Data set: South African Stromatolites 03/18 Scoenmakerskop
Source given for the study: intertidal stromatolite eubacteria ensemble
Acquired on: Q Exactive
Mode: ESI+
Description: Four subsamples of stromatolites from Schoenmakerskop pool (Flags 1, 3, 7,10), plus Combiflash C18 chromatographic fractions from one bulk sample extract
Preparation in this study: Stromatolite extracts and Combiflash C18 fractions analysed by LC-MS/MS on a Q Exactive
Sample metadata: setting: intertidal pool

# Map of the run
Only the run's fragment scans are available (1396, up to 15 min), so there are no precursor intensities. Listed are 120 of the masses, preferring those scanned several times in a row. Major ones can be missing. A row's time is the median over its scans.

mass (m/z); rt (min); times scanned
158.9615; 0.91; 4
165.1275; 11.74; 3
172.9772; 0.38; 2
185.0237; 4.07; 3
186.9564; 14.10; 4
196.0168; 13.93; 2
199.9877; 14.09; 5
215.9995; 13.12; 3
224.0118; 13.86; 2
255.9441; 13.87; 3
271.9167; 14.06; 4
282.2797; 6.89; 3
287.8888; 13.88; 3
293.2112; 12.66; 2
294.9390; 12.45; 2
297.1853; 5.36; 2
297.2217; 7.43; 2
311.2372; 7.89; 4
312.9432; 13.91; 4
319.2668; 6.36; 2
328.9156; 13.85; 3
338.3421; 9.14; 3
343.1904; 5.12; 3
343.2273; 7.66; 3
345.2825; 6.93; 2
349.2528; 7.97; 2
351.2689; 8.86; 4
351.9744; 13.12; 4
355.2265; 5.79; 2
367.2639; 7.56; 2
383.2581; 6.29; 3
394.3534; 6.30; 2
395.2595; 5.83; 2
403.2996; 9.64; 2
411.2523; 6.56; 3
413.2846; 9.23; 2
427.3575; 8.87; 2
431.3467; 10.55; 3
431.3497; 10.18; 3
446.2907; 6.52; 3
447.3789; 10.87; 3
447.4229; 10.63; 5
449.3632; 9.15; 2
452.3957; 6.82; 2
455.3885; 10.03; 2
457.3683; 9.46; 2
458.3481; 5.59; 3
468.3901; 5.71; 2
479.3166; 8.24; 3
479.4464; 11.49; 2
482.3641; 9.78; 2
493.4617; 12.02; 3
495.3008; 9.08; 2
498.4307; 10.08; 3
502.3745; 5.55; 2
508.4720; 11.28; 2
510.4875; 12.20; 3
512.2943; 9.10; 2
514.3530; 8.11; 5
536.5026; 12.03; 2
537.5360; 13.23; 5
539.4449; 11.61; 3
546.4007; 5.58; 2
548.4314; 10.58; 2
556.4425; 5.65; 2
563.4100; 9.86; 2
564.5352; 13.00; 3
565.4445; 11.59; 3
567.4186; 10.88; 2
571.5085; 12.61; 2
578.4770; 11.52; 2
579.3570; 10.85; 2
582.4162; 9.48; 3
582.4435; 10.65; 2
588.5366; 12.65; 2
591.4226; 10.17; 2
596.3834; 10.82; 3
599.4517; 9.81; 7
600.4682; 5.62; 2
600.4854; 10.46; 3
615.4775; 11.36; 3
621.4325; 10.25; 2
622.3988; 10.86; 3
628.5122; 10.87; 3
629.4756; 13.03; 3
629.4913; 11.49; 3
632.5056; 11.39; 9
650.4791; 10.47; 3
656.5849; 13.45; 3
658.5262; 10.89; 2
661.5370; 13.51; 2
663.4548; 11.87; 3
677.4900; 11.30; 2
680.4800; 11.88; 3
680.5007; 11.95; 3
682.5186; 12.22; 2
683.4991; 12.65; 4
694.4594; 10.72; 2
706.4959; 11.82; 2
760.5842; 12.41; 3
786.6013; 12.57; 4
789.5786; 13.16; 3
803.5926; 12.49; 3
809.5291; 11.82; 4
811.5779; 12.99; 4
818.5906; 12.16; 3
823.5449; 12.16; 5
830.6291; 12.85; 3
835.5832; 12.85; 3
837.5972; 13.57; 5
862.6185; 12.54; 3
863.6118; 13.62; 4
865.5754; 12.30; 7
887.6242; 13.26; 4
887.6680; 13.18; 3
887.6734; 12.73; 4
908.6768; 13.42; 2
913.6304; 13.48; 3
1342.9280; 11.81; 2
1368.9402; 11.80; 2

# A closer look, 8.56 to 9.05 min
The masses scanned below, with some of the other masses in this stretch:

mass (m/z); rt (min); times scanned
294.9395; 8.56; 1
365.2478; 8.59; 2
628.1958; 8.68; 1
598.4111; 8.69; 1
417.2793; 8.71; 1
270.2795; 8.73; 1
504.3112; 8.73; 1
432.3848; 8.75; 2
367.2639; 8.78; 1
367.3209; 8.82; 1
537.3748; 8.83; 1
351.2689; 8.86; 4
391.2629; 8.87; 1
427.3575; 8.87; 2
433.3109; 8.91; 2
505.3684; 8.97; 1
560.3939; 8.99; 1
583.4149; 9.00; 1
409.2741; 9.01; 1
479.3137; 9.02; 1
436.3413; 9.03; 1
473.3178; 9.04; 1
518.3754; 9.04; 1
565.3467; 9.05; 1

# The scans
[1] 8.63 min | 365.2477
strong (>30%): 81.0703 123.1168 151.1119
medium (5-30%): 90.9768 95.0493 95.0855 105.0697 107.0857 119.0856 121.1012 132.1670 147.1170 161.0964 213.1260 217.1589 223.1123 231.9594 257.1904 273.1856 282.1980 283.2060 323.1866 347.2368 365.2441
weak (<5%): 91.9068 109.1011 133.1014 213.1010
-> Ion formula C25H33O2+; adduct and structure open. (p = 0.99).
Peaks: 365.2441: C25H33O2+ precursor; 347.2368: C25H31O+ (loss of H2O); 283.2060: C20H27O+ (loss of C5H6O); 273.1856: C18H25O2+ (loss of C7H8); 257.1904: C18H25O+ (loss of C7H8O); 223.1123: C16H15O+ (loss of C9H18O); 217.1589: C15H21O+ (loss of C10H12O); 161.0964: C11H13O+; 151.1119: C10H15O+; 147.1170: C11H15+; 133.1014: C10H13+; 123.1168: C9H15+; 119.0856: C9H11+; 109.1011: C8H13+; 107.0857: C8H11+; 105.0697: C8H9+; 95.0855: C7H11+; 95.0493: C6H7O+; 81.0703: C6H9+

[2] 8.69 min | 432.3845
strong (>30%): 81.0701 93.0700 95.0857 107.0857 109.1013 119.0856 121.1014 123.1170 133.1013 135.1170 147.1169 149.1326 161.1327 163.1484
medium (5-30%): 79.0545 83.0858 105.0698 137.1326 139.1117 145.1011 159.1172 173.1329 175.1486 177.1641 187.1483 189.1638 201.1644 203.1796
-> Ion formula C28H50NO2+; adduct and structure open. (p = 0.93).
Peaks: 203.1796: C15H23+; 201.1644: C15H21+; 189.1638: C14H21+; 187.1483: C14H19+; 177.1641: C13H21+; 175.1486: C13H19+; 173.1329: C13H17+; 163.1484: C12H19+; 161.1327: C12H17+; 159.1172: C12H15+; 149.1326: C11H17+; 147.1169: C11H15+; 145.1011: C11H13+; 139.1117: C9H15O+; 137.1326: C10H17+; 135.1170: C10H15+; 133.1013: C10H13+; 123.1170: C9H15+; 119.0856: C9H11+; 109.1013: C8H13+; 107.0857: C8H11+; 105.0698: C8H9+; 95.0857: C7H11+; 93.0700: C7H9+; 83.0858: C6H11+; 81.0701: C6H9+; 79.0545: C6H7+

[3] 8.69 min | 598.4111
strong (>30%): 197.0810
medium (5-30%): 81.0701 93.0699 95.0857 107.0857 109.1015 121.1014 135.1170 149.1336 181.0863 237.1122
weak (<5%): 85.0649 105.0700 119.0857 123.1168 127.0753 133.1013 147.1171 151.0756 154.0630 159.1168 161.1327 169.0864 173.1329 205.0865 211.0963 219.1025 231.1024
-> C36H56NO6+; most likely C36H52O6 as [M+NH4]+. No structure assigned. (p = 0.85).
Peaks: 237.1122: C13H17O4+; 219.1025: C13H15O3+; 197.0810: C10H13O4+; 181.0863: C10H13O3+; 169.0864: C9H13O3+; 161.1327: C12H17+; 151.0756: C9H11O2+; 149.1336: C11H17+; 147.1171: C11H15+; 135.1170: C10H15+; 133.1013: C10H13+; 119.0857: C9H11+; 109.1015: C8H13+; 107.0857: C8H11+; 95.0857: C7H11+; 93.0699: C7H9+; 85.0649: C5H9O+; 81.0701: C6H9+

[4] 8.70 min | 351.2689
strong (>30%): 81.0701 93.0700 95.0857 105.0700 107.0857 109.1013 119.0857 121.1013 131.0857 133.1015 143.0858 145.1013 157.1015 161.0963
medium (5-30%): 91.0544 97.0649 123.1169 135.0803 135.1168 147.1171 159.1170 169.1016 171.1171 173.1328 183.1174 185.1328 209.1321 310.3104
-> Ion formula C25H35O+; adduct and structure open. (p = 1.00). Likely class: Prenol lipids.
Peaks: 209.1321: C16H17+ (loss of C9H18O); 185.1328: C14H17+ (loss of C11H18O); 183.1174: C14H15+ (loss of C11H20O); 173.1328: C13H17+ (loss of C12H18O); 171.1171: C13H15+ (loss of C12H20O); 169.1016: C13H13+ (loss of C12H22O); 161.0963: C11H13O+ (loss of C14H22); 159.1170: C12H15+ (loss of C13H20O); 157.1015: C12H13+ (loss of C13H22O); 147.1171: C11H15+; 145.1013: C11H13+; 143.0858: C11H11+; 135.1168: C10H15+; 135.0803: C9H11O+; 133.1015: C10H13+; 131.0857: C10H11+; 123.1169: C9H15+; 119.0857: C9H11+; 109.1013: C8H13+; 107.0857: C8H11+; 105.0700: C8H9+; 97.0649: C6H9O+; 95.0857: C7H11+; 93.0700: C7H9+; 91.0544: C7H7+; 81.0701: C6H9+

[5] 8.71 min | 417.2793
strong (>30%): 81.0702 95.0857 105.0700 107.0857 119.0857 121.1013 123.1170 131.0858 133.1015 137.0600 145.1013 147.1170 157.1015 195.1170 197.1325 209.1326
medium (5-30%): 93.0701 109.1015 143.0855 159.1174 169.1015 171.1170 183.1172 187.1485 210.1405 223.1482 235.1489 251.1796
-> Tentative formulas, best first: C29H37O2+, score 0.86. Under C29H37O2+: fragment formulas: 251.1796 C19H23+, 235.1489 C18H19+, 223.1482 C17H19+, 209.1326 C16H17+, 197.1325 C15H17+, 195.1170 C15H15+, 187.1485 C14H19+, 183.1172 C14H15+, 171.1170 C13H15+, 169.1015 C13H13+, 159.1174 C12H15+, 157.1015 C12H13+, 147.1170 C11H15+, 145.1013 C11H13+, 143.0855 C11H11+, 137.0600 C8H9O2+, 133.1015 C10H13+, 131.0858 C10H11+, 123.1170 C9H15+, 119.0857 C9H11+, 109.1015 C8H13+, 107.0857 C8H11+, 105.0700 C8H9+, 95.0857 C7H11+, 93.0701 C7H9+, 81.0702 C6H9+. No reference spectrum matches.

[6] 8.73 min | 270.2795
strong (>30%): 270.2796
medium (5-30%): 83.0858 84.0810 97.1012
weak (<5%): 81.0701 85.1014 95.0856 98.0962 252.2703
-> C17H36NO+; most likely C17H35NO as [M+H]+. No structure assigned. (p = 0.93).
Peaks: 270.2796: C17H36NO+ precursor; 98.0962: C6H12N+ (loss of C11H24O); 97.1012: C7H13+ (loss of C10H23NO); 95.0856: C7H11+; 85.1014: C6H13+ (loss of C11H23NO); 84.0810: C5H10N+ (loss of C12H26O); 83.0858: C6H11+ (loss of C11H25NO); 81.0701: C6H9+

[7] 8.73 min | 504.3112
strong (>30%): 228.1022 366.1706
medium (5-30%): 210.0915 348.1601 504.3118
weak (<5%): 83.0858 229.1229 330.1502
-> Tentative formulas, best first: C32H42NO4+, score 0.84. Top candidate: [M+H]+ of C32H41NO4. Under C32H42NO4+: assigned ions: 366.1706 C22H24NO4+, 348.1601 C22H22NO3+, 228.1022 C14H14NO2+, 210.0915 C14H12NO+. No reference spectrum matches.

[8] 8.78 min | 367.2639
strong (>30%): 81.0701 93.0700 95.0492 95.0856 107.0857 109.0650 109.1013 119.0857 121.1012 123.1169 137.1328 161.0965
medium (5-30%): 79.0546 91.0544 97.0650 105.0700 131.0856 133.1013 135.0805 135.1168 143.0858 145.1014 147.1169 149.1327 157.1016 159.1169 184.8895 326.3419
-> Tentative composition C20H40NaO2S+. This ion alone may not settle the call. (p = 0.70).
Peaks: 149.1327: C11H17+; 147.1169: C11H15+; 137.1328: C10H17+; 135.1168: C10H15+; 133.1013: C10H13+; 123.1169: C9H15+; 119.0857: C9H11+; 109.1013: C8H13+; 109.0650: C7H9O+; 107.0857: C8H11+; 105.0700: C8H9+; 97.0650: C6H9O+; 95.0856: C7H11+; 95.0492: C6H7O+; 93.0700: C7H9+; 91.0544: C7H7+; 81.0701: C6H9+; 79.0546: C6H7+

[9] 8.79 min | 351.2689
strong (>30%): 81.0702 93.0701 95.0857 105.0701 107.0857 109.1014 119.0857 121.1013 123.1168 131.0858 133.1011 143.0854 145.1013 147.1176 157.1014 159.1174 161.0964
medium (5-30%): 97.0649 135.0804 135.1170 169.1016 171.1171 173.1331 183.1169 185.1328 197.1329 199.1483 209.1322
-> Ion formula C25H35O+; adduct and structure open. (p = 1.00). Likely class: Prenol lipids.
Peaks: 209.1322: C16H17+ (loss of C9H18O); 199.1483: C15H19+ (loss of C10H16O); 197.1329: C15H17+ (loss of C10H18O); 185.1328: C14H17+ (loss of C11H18O); 183.1169: C14H15+ (loss of C11H20O); 173.1331: C13H17+ (loss of C12H18O); 171.1171: C13H15+ (loss of C12H20O); 169.1016: C13H13+ (loss of C12H22O); 161.0964: C11H13O+ (loss of C14H22); 159.1174: C12H15+ (loss of C13H20O); 157.1014: C12H13+ (loss of C13H22O); 147.1176: C11H15+; 145.1013: C11H13+; 143.0854: C11H11+; 135.1170: C10H15+; 135.0804: C9H11O+; 133.1011: C10H13+; 131.0858: C10H11+; 123.1168: C9H15+; 119.0857: C9H11+; 109.1014: C8H13+; 107.0857: C8H11+; 105.0701: C8H9+; 97.0649: C6H9O+; 95.0857: C7H11+; 93.0701: C7H9+; 81.0702: C6H9+

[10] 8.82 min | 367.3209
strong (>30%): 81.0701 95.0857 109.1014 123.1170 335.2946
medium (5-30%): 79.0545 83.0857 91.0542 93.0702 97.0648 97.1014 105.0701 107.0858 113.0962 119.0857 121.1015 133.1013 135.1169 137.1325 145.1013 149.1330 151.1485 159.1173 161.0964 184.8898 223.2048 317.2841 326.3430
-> Tentatively the lipid FA 22:2;O methyl ester (C23H42O3, [M+H]+). (p = 0.55).
Peaks: 335.2946: C22H39O2+ (loss of CH4O); 317.2841: C22H37O+; 223.2048: C15H27O+ (loss of C8H16O2); 161.0964: C11H13O+; 159.1173: C12H15+; 151.1485: C11H19+; 149.1330: C11H17+; 145.1013: C11H13+; 137.1325: C10H17+; 135.1169: C10H15+; 133.1013: C10H13+; 123.1170: C9H15+; 119.0857: C9H11+; 113.0962: C7H13O+; 109.1014: C8H13+; 107.0858: C8H11+; 105.0701: C8H9+; 97.1014: C7H13+; 97.0648: C6H9O+; 95.0857: C7H11+; 93.0702: C7H9+; 91.0542: C7H7+; 83.0857: C6H11+; 81.0701: C6H9+; 79.0545: C6H7+

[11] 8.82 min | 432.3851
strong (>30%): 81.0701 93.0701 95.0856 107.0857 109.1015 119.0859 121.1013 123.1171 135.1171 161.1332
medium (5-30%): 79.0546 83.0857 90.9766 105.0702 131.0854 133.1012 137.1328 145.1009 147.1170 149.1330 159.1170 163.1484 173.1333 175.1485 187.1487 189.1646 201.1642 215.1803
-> Ion formula C28H50NO2+; adduct and structure open. (p = 0.93).
Peaks: 215.1803: C16H23+; 201.1642: C15H21+; 189.1646: C14H21+; 187.1487: C14H19+; 175.1485: C13H19+; 173.1333: C13H17+; 163.1484: C12H19+; 161.1332: C12H17+; 159.1170: C12H15+; 149.1330: C11H17+; 147.1170: C11H15+; 145.1009: C11H13+; 137.1328: C10H17+; 135.1171: C10H15+; 133.1012: C10H13+; 131.0854: C10H11+; 123.1171: C9H15+; 119.0859: C9H11+; 109.1015: C8H13+; 107.0857: C8H11+; 105.0702: C8H9+; 95.0856: C7H11+; 93.0701: C7H9+; 83.0857: C6H11+; 81.0701: C6H9+; 79.0546: C6H7+

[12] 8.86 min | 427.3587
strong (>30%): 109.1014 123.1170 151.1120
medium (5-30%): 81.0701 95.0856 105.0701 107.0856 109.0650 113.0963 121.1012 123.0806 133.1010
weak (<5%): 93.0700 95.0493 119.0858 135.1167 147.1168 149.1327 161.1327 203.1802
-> Ion formula C29H47O2+; adduct and structure open. (p = 0.99). Likely class: Prenol lipids.
Peaks: 151.1120: C10H15O+; 135.1167: C10H15+; 133.1010: C10H13+; 123.1170: C9H15+; 123.0806: C8H11O+; 113.0963: C7H13O+; 109.1014: C8H13+; 109.0650: C7H9O+; 107.0856: C8H11+; 105.0701: C8H9+; 95.0856: C7H11+; 81.0701: C6H9+

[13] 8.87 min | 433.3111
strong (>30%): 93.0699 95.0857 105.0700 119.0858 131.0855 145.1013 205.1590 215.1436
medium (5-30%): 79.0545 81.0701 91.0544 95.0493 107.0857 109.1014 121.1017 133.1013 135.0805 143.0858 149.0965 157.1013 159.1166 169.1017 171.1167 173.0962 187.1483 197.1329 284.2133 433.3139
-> Ion formula C30H41O2+; adduct and structure open. (p = 0.99).
Peaks: 433.3139: C30H41O2+ precursor; 284.2133: C20H28O+•; 215.1436: C15H19O+; 205.1590: C14H21O+; 197.1329: C15H17+; 187.1483: C14H19+; 173.0962: C12H13O+; 171.1167: C13H15+; 169.1017: C13H13+; 159.1166: C12H15+; 157.1013: C12H13+; 149.0965: C10H13O+; 145.1013: C11H13+; 143.0858: C11H11+; 135.0805: C9H11O+; 133.1013: C10H13+; 131.0855: C10H11+; 119.0858: C9H11+; 109.1014: C8H13+; 107.0857: C8H11+; 105.0700: C8H9+; 95.0857: C7H11+; 95.0493: C6H7O+; 93.0699: C7H9+; 91.0544: C7H7+; 81.0701: C6H9+; 79.0545: C6H7+

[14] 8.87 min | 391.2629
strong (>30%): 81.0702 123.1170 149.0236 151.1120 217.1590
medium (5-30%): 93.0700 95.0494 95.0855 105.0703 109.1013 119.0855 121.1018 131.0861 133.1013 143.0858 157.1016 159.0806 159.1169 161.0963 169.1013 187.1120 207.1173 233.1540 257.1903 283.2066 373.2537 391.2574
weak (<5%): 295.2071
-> Precursor ion composition C27H35O2+; no structure assigned.
Peaks: 373.2537: C27H33O+ (loss of H2O); 295.2071: C21H27O+ (loss of C6H8O); 283.2066: C20H27O+ (loss of C7H8O); 257.1903: C18H25O+ (loss of C9H10O); 233.1540: C15H21O2+ (loss of C12H14); 217.1590: C15H21O+ (loss of C12H14O); 207.1173: C16H15+ (loss of C11H20O2); 187.1120: C13H15O+; 169.1013: C13H13+; 161.0963: C11H13O+; 159.1169: C12H15+; 159.0806: C11H11O+; 157.1016: C12H13+; 151.1120: C10H15O+; 143.0858: C11H11+; 133.1013: C10H13+; 131.0861: C10H11+; 123.1170: C9H15+; 119.0855: C9H11+; 109.1013: C8H13+; 105.0703: C8H9+; 95.0855: C7H11+; 95.0494: C6H7O+; 93.0700: C7H9+; 81.0702: C6H9+

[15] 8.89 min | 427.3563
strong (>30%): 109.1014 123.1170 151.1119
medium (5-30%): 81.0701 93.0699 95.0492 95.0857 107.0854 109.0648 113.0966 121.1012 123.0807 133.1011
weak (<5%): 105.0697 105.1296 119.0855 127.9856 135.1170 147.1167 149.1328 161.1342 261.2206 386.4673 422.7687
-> Ion formula C29H47O2+; adduct and structure open. (p = 0.99). Likely class: Prenol lipids.
Peaks: 151.1119: C10H15O+; 135.1170: C10H15+; 133.1011: C10H13+; 123.1170: C9H15+; 123.0807: C8H11O+; 113.0966: C7H13O+; 109.1014: C8H13+; 109.0648: C7H9O+; 107.0854: C8H11+; 105.0697: C8H9+; 95.0857: C7H11+; 95.0492: C6H7O+; 93.0699: C7H9+; 81.0701: C6H9+

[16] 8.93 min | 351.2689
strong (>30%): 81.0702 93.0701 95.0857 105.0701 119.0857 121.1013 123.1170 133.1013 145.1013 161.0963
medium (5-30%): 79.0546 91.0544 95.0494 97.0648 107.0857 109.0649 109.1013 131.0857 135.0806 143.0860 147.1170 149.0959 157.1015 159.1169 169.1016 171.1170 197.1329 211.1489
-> Ion formula C25H35O+; adduct and structure open. (p = 1.00). Likely class: Prenol lipids.
Peaks: 211.1489: C16H19+ (loss of C9H16O); 197.1329: C15H17+ (loss of C10H18O); 171.1170: C13H15+ (loss of C12H20O); 169.1016: C13H13+ (loss of C12H22O); 161.0963: C11H13O+ (loss of C14H22); 159.1169: C12H15+ (loss of C13H20O); 157.1015: C12H13+ (loss of C13H22O); 149.0959: C10H13O+; 147.1170: C11H15+; 145.1013: C11H13+; 143.0860: C11H11+; 135.0806: C9H11O+; 133.1013: C10H13+; 131.0857: C10H11+; 123.1170: C9H15+; 119.0857: C9H11+; 109.1013: C8H13+; 109.0649: C7H9O+; 107.0857: C8H11+; 105.0701: C8H9+; 97.0648: C6H9O+; 95.0857: C7H11+; 95.0494: C6H7O+; 93.0701: C7H9+; 91.0544: C7H7+; 81.0702: C6H9+; 79.0546: C6H7+

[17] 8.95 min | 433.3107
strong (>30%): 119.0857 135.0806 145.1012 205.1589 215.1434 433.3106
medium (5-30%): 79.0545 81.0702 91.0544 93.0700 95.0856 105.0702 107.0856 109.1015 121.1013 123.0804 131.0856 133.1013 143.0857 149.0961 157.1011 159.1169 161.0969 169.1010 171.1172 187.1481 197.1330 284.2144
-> Tentative composition C30H41O2+. (p = 0.83). Likely class: Prenol lipids.
Peaks: 433.3106: C30H41O2+ precursor; 284.2144: C20H28O+•; 215.1434: C15H19O+; 205.1589: C14H21O+; 197.1330: C15H17+; 187.1481: C14H19+; 171.1172: C13H15+; 169.1010: C13H13+; 161.0969: C11H13O+; 159.1169: C12H15+; 157.1011: C12H13+; 149.0961: C10H13O+; 145.1012: C11H13+; 143.0857: C11H11+; 135.0806: C9H11O+; 133.1013: C10H13+; 131.0856: C10H11+; 123.0804: C8H11O+; 119.0857: C9H11+; 109.1015: C8H13+; 107.0856: C8H11+; 105.0702: C8H9+; 95.0856: C7H11+; 93.0700: C7H9+; 91.0544: C7H7+; 81.0702: C6H9+; 79.0545: C6H7+

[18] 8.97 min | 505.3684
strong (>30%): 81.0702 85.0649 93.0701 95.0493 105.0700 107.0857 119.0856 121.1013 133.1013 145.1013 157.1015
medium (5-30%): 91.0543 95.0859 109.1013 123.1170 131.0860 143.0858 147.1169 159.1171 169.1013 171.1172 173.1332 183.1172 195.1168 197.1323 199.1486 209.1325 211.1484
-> Tentative formulas, best first: C34H49O3+, score 0.85. Under C34H49O3+: fragment formulas: 211.1484 C16H19+, 209.1325 C16H17+, 199.1486 C15H19+, 197.1323 C15H17+, 195.1168 C15H15+, 183.1172 C14H15+, 173.1332 C13H17+, 171.1172 C13H15+, 169.1013 C13H13+, 159.1171 C12H15+, 157.1015 C12H13+, 147.1169 C11H15+, 145.1013 C11H13+, 143.0858 C11H11+, 133.1013 C10H13+, 131.0860 C10H11+, 123.1170 C9H15+, 119.0856 C9H11+, 109.1013 C8H13+, 107.0857 C8H11+, 105.0700 C8H9+, 95.0859 C7H11+, 95.0493 C6H7O+, 93.0701 C7H9+, 91.0543 C7H7+, 85.0649 C5H9O+, 81.0702 C6H9+. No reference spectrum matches.

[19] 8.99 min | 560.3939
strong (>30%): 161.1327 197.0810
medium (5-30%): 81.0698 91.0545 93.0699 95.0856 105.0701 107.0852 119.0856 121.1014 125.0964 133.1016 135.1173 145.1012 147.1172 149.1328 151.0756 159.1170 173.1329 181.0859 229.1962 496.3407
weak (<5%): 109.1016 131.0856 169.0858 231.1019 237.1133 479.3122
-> Tentative composition C33H54NO6+. (p = 0.78).
Peaks: 496.3407: C31H46NO4+; 237.1133: C13H17O4+; 231.1019: C14H15O3+; 229.1962: C17H25+; 197.0810: C10H13O4+; 181.0859: C10H13O3+; 173.1329: C13H17+; 169.0858: C9H13O3+; 161.1327: C12H17+; 159.1170: C12H15+; 151.0756: C9H11O2+; 149.1328: C11H17+; 147.1172: C11H15+; 145.1012: C11H13+; 135.1173: C10H15+; 133.1016: C10H13+; 131.0856: C10H11+; 125.0964: C8H13O+; 119.0856: C9H11+; 109.1016: C8H13+; 107.0852: C8H11+; 105.0701: C8H9+; 95.0856: C7H11+; 93.0699: C7H9+; 91.0545: C7H7+; 81.0698: C6H9+

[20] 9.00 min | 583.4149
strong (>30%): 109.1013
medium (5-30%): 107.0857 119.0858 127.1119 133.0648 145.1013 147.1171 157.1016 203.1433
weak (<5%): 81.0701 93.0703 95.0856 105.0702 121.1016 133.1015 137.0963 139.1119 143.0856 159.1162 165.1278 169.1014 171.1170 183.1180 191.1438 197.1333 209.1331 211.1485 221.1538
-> Ion formula C40H55O3+; adduct and structure open. (p = 1.00). Likely class: Prenol lipids.
Peaks: 203.1433: C14H19O+; 157.1016: C12H13+; 147.1171: C11H15+; 145.1013: C11H13+; 133.0648: C9H9O+; 127.1119: C8H15O+; 119.0858: C9H11+; 109.1013: C8H13+; 107.0857: C8H11+

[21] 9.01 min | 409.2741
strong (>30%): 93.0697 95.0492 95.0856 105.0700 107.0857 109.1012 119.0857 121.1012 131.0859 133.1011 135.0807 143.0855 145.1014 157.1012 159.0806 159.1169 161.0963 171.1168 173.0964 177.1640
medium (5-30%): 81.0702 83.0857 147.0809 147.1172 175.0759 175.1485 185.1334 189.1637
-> Ion formula C27H37O3+; adduct and structure open. (p = 0.98). Likely class: Prenol lipids.
Peaks: 189.1637: C14H21+; 185.1334: C14H17+; 177.1640: C13H21+; 175.1485: C13H19+; 175.0759: C11H11O2+; 173.0964: C12H13O+; 171.1168: C13H15+; 161.0963: C11H13O+; 159.1169: C12H15+; 159.0806: C11H11O+; 157.1012: C12H13+; 147.1172: C11H15+; 147.0809: C10H11O+; 145.1014: C11H13+; 143.0855: C11H11+; 135.0807: C9H11O+; 133.1011: C10H13+; 131.0859: C10H11+; 119.0857: C9H11+; 109.1012: C8H13+; 107.0857: C8H11+; 105.0700: C8H9+; 95.0856: C7H11+; 95.0492: C6H7O+; 93.0697: C7H9+; 83.0857: C6H11+; 81.0702: C6H9+

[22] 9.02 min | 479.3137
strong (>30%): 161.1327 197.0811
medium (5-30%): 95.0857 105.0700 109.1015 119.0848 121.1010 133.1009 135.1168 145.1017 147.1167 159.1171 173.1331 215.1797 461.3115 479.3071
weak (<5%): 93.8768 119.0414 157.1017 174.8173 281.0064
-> Tentative composition C29H44NaO4+. This ion alone may not settle the call. (p = 0.72).
Peaks: 215.1797: C16H23+; 197.0811: C10H13O4+; 173.1331: C13H17+; 161.1327: C12H17+; 159.1171: C12H15+; 157.1017: C12H13+; 147.1167: C11H15+; 145.1017: C11H13+; 135.1168: C10H15+; 133.1009: C10H13+; 119.0848: C9H11+; 109.1015: C8H13+; 105.0700: C8H9+; 95.0857: C7H11+

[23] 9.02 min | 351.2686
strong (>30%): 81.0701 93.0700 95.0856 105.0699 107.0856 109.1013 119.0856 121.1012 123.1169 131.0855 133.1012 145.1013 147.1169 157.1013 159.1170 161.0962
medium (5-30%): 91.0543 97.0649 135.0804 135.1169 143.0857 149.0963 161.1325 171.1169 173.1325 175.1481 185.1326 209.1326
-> Ion formula C25H35O+; adduct and structure open. (p = 1.00). Likely class: Prenol lipids.
Peaks: 209.1326: C16H17+ (loss of C9H18O); 185.1326: C14H17+ (loss of C11H18O); 175.1481: C13H19+ (loss of C12H16O); 173.1325: C13H17+ (loss of C12H18O); 171.1169: C13H15+ (loss of C12H20O); 161.1325: C12H17+ (loss of C13H18O); 161.0962: C11H13O+ (loss of C14H22); 159.1170: C12H15+ (loss of C13H20O); 157.1013: C12H13+ (loss of C13H22O); 149.0963: C10H13O+; 147.1169: C11H15+; 145.1013: C11H13+; 143.0857: C11H11+; 135.1169: C10H15+; 135.0804: C9H11O+; 133.1012: C10H13+; 131.0855: C10H11+; 123.1169: C9H15+; 119.0856: C9H11+; 109.1013: C8H13+; 107.0856: C8H11+; 105.0699: C8H9+; 97.0649: C6H9O+; 95.0856: C7H11+; 93.0700: C7H9+; 91.0543: C7H7+; 81.0701: C6H9+

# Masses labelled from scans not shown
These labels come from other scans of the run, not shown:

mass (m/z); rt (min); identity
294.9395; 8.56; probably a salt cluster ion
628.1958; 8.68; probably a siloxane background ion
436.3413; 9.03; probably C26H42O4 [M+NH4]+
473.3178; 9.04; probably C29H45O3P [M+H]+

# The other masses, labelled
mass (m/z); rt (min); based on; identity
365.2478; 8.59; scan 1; C25H33O2+
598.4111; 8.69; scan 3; probably C36H52O6 [M+NH4]+
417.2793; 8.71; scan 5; unlabelled
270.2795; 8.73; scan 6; probably C17H35NO [M+H]+
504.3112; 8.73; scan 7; unlabelled
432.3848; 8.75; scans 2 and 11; C28H50NO2+
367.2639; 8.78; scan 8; tentatively C20H40NaO2S+
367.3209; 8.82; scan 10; tentatively FA 22:2;O methyl ester, C23H42O3 [M+H]+
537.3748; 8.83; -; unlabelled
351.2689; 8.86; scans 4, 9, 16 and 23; C25H35O+
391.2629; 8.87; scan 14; C27H35O2+
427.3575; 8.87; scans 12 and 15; C29H47O2+
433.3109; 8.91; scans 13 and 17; C30H41O2+
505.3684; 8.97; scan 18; unlabelled
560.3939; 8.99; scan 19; tentatively C33H54NO6+
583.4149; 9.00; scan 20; C40H55O3+
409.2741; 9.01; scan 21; C27H37O3+
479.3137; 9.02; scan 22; tentatively C29H44NaO4+
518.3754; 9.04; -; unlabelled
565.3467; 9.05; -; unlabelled